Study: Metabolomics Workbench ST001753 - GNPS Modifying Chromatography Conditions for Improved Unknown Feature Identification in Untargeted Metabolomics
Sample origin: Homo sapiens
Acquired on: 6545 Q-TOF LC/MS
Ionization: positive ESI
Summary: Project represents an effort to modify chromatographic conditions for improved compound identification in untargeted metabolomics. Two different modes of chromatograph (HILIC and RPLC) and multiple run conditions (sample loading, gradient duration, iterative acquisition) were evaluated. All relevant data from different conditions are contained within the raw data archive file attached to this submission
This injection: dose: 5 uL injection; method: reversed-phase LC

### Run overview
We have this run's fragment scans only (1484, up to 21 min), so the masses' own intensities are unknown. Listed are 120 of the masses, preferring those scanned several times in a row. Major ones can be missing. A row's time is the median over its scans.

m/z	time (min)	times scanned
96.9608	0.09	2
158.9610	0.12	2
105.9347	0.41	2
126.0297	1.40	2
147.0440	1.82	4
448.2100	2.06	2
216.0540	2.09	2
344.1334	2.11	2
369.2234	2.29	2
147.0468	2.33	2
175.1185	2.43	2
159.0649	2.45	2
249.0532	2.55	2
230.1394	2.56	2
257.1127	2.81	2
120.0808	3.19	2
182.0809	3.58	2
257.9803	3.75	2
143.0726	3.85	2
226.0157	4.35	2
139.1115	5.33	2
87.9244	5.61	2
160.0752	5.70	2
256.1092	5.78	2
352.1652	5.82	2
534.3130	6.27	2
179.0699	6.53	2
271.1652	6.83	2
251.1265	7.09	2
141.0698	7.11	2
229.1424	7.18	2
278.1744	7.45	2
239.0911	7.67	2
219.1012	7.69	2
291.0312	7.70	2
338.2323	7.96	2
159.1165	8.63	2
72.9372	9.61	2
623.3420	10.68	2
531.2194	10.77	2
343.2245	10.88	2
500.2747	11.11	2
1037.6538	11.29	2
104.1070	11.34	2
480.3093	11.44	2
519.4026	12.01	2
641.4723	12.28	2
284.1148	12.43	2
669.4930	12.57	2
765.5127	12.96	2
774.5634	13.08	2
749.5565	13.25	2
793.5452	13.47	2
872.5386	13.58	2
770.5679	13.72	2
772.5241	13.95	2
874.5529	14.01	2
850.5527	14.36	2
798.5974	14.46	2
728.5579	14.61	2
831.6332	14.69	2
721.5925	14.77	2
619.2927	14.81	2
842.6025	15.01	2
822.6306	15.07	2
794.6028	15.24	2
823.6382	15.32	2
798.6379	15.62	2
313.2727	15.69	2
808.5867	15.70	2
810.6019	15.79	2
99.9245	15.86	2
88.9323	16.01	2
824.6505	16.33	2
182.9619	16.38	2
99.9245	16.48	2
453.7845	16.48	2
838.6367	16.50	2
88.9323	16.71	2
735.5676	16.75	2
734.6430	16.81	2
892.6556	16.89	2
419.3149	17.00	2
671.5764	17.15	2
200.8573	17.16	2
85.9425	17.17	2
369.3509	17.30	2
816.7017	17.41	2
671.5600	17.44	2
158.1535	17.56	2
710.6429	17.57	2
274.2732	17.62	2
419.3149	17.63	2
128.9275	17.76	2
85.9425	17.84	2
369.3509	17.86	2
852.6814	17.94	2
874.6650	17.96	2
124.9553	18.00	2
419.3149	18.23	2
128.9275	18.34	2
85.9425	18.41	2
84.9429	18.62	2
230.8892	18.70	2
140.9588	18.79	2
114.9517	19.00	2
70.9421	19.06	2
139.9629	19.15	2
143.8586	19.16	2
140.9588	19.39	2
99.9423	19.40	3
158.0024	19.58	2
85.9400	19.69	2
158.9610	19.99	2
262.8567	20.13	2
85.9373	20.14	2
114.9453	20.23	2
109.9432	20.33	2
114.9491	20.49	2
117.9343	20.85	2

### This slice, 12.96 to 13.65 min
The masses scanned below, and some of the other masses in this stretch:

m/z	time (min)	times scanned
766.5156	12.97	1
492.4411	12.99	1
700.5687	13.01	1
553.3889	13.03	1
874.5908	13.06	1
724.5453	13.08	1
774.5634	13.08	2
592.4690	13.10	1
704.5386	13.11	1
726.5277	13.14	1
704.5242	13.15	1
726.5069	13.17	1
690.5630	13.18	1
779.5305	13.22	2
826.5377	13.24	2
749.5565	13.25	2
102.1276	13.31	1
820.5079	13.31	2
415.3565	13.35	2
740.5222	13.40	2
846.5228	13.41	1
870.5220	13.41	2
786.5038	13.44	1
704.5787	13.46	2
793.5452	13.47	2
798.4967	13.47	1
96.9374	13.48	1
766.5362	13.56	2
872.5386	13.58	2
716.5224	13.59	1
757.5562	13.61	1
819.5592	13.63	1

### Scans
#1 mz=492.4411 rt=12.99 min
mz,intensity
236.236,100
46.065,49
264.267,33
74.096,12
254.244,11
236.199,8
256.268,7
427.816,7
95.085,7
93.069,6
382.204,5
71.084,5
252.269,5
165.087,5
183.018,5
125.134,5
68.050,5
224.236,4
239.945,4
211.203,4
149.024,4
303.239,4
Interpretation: Tentative composition C31H58NO3+. Confidence 0.75.
Peak assignments:
  264.267 C18H34N+
  236.236 C16H30N+
  224.236 C15H30N+
  95.085 C7H11+
  93.069 C7H9+
  74.096 C4H12N+
  68.050 C4H6N+
  46.065 C2H8N+

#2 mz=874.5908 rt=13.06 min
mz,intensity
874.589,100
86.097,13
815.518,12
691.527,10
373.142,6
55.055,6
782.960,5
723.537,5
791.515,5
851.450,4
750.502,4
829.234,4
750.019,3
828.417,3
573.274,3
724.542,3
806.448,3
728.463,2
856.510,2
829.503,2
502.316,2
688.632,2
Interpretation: Tentatively the lipid PC 40:5;O (C48H86NO9P, [M+Na]+). Confidence 0.58.
Peak assignments:
  874.589 C48H86NNaO9P+ precursor
  815.518 C45H77NaO9P+
  791.515 C43H77NaO9P+
  728.463 C40H68NNaO7P+
  502.316 C29H44NO6+
  373.142 C24H21O4+
  86.097 C5H12N+
  55.055 C4H7+

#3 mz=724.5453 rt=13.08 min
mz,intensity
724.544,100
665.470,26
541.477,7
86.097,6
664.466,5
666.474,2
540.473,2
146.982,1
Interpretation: Losses from the precursor: C3H9N to 665.470. Fragments with one fitting formula: 86.097 C5H12N+. Formula: undetermined. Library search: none.

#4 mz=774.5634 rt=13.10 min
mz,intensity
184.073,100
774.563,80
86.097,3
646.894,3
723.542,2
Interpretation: Likely formula C42H80NO9P ([M+H]+, ion C42H81NO9P+). Confidence 0.81. Likely class: Glycerophospholipids.
Peak assignments:
  774.563 C42H81NO9P+ precursor
  184.073 C5H15NO4P+

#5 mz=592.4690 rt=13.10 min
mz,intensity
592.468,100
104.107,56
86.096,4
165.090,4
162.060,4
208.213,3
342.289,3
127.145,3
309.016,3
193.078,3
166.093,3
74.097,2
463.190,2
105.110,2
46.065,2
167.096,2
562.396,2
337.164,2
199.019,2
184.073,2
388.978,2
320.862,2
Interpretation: Likely the lipid LPC O-24:1 (C32H66NO6P, [M+H]+). Confidence 0.75.
Peak assignments:
  592.468 C32H67NO6P+ precursor
  104.107 C5H14NO+
  86.096 C5H12N+

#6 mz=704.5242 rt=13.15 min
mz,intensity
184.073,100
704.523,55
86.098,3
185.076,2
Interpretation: Lipid: PC 30:1 (C38H74NO8P, [M+H]+). Sum composition; the individual chains are not resolved.
Peak assignments:
  704.523 C38H75NO8P+ precursor
  184.073 C5H15NO4P+

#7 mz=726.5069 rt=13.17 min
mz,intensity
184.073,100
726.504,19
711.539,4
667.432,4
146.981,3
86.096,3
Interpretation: Comes out with scan 6, and the two masses fit one molecule, C38H74NO8P, as [M+H]+ there and [M+Na]+ here. The ion is then C38H74NNaO8P+.

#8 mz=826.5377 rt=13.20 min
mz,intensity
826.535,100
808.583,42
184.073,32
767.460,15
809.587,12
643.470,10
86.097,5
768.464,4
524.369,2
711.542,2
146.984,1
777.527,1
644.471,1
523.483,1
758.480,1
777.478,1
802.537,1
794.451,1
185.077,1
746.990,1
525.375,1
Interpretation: The ion is C46H78NNaO8P+. Confidence 0.93. Likely class: Glycerophospholipids. This scan alone may not settle the call.
Peak assignments:
  826.535 C46H78NNaO8P+ precursor
  767.460 C43H69NaO8P+
  86.097 C5H12N+

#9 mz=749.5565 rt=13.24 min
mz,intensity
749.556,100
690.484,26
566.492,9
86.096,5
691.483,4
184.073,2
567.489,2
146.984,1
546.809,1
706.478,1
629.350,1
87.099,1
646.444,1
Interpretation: Lipid SM 36:3;O2 (C41H79N2O6P, [M+Na]+); chains and positions are not fixed. Confidence 0.97.
Peak assignments:
  749.556 C41H79N2NaO6P+ precursor
  690.484 C38H70NNaO6P+
  146.984 C4H4O4P+
  86.096 C5H12N+

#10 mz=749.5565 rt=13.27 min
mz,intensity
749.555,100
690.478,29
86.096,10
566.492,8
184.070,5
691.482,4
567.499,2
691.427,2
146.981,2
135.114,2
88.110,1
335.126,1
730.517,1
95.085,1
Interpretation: The ion is C41H79N2NaO6P+.

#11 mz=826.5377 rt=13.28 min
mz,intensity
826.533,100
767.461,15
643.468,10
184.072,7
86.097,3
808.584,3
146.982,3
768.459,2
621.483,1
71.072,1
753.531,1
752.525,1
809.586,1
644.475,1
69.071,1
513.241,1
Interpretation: Likely formula C46H78NO8P ([M+Na]+, ion C46H78NNaO8P+). Confidence 0.95. Likely class: Glycerophospholipids.
Peak assignments:
  826.533 C46H78NNaO8P+ precursor
  768.459 C42H68NNaO8P+
  767.461 C43H69NaO8P+
  146.982 C2H5NaO4P+
  86.097 C5H12N+
  69.071 C5H9+

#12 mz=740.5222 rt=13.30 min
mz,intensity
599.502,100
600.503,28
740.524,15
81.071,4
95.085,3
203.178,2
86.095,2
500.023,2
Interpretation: Lipid: PE 36:4 (C41H74NO8P, [M+H]+). Only the total of carbons and double bonds is known.
Peak assignments:
  740.524 C41H75NO8P+ precursor
  599.502 C39H67O4+

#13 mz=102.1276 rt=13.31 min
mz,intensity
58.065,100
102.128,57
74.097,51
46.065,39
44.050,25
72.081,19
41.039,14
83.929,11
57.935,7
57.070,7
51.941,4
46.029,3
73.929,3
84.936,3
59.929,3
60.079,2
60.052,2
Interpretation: Likely formula C6H15N ([M+H]+, ion C6H16N+). Confidence 0.97. Likely class: Organonitrogen compounds.
Candidates for C6H15N [M+H]+, with the chance of each:
  Triethylamine, CCN(CC)CC 0.47
  other 0.53
Peak assignments:
  102.128 C6H16N+ precursor
  74.097 C4H12N+
  72.081 C4H10N+
  58.065 C3H8N+
  57.070 C4H9+
  46.065 C2H8N+
  44.050 C2H6N+
  41.039 C3H5+

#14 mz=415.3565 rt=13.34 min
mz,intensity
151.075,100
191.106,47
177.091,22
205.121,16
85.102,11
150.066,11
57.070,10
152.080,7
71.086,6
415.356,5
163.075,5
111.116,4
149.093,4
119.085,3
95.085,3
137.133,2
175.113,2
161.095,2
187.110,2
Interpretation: The ion is C28H47O2+. Confidence 0.99.
Peak assignments:
  415.356 C28H47O2+ precursor
  205.121 C13H17O2+
  191.106 C12H15O2+
  177.091 C11H13O2+
  163.075 C10H11O2+
  151.075 C9H11O2+
  150.066 C9H10O2+•
  85.102 C6H13+
  71.086 C5H11+
  57.070 C4H9+

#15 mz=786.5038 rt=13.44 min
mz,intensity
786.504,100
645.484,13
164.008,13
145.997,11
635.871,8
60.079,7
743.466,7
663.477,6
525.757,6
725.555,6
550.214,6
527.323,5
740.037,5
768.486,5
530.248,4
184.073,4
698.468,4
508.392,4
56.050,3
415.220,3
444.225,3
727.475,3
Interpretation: Tentative composition C43H74NNaO8P+.

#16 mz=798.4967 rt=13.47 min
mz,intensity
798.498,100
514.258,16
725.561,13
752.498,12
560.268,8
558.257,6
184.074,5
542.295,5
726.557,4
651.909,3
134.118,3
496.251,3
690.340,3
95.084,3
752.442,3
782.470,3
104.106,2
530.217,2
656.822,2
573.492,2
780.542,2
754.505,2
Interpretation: Losses from the precursor: CO2 to 754.505. Fragments with one fitting formula: 134.118 C6H16NO2+, 104.106 C5H14NO+. Formula: undetermined. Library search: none.

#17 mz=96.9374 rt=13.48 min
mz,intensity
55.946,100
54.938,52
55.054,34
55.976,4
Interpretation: Reads as inorganic or metal-containing ion. Confidence 0.65.

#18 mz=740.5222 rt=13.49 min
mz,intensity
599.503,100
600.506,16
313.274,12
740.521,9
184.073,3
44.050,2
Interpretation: Lipid: PE 36:4 (C41H74NO8P, [M+H]+).
Peak assignments:
  740.521 C41H75NO8P+ precursor
  599.503 C39H67O4+
  313.274 C19H37O3+

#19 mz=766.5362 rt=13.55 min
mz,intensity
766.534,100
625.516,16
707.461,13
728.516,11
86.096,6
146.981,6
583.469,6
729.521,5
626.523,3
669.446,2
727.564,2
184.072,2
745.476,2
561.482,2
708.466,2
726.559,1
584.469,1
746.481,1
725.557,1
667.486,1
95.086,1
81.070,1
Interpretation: Tentative composition C41H78NNaO8P+. Confidence 0.75. Likely class: Glycerophospholipids.
Peak assignments:
  766.534 C41H78NNaO8P+ precursor
  728.516 C38H76NNaO8P+
  707.461 C38H69NaO8P+
  561.482 C34H66NaO4+
  146.981 C2H5NaO4P+
  95.086 C7H11+
  86.096 C5H12N+
  81.070 C6H9+

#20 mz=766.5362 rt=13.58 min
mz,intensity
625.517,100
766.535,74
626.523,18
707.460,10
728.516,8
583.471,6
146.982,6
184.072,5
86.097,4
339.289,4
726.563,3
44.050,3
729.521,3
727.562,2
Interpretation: The ion is C43H77NO8P+. Confidence 1.00. Likely class: Glycerophospholipids.
Peak assignments:
  766.535 C43H77NO8P+ precursor
  707.460 C40H68O8P+
  625.517 C41H69O4+

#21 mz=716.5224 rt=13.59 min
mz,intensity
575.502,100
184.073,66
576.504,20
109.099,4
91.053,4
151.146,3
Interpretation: The ion is C39H75NO8P+. Confidence 1.00. Likely class: Glycerophospholipids.
Peak assignments:
  575.502 C37H67O4+
  184.073 C5H15NO4P+

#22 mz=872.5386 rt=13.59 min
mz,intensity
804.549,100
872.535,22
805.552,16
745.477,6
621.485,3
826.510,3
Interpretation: Tentative composition C47H80NNaO10P+. This ion alone may not settle the call. Confidence 0.57.

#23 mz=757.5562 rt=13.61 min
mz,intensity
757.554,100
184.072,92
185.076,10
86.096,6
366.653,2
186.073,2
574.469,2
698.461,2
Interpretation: Likely the lipid PC 34:3 (C42H78NO8P, [M+H]+). What was isolated is the M+1 isotope of that ion. Confidence 0.77.

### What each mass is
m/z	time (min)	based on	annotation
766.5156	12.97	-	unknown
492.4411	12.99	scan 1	tentatively C31H58NO3+
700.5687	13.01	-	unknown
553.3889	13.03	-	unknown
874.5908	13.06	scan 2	tentatively PC 40:5;O, C48H86NO9P [M+Na]+
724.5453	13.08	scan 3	unknown
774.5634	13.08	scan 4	probably C42H80NO9P [M+H]+
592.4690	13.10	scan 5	likely LPC O-24:1, C32H66NO6P [M+H]+
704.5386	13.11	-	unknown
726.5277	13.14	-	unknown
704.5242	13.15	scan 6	PC 30:1, C38H74NO8P [M+H]+
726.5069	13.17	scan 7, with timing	probably [M+Na]+ of the molecule that gives 704.5242 (PC 30:1)
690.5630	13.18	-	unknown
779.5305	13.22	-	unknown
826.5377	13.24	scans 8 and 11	probably C46H78NO8P [M+Na]+
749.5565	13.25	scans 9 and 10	SM 36:3;O2, C41H79N2O6P [M+Na]+
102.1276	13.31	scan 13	probably C6H15N [M+H]+
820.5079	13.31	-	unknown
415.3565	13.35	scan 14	C28H47O2+
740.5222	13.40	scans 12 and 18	PE 36:4, C41H74NO8P [M+H]+
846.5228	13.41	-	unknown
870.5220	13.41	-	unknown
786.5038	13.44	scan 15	tentatively C43H74NNaO8P+
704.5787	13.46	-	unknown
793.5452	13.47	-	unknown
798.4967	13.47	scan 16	unknown
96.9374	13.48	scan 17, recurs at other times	probably an inorganic or metal-containing ion (perhaps background, or a peak's tail)
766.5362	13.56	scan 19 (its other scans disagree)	tentatively C41H78NNaO8P+
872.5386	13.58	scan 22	tentatively C47H80NNaO10P+
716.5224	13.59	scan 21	C39H75NO8P+
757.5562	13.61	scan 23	perhaps an isotope peak of C42H79NO8P+
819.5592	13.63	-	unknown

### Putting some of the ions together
- At 13.15 min, 2 masses probably come from one molecule, PC 30:1 (C38H74NO8P): 704.5242 [M+H]+ and 726.5069 [M+Na]+.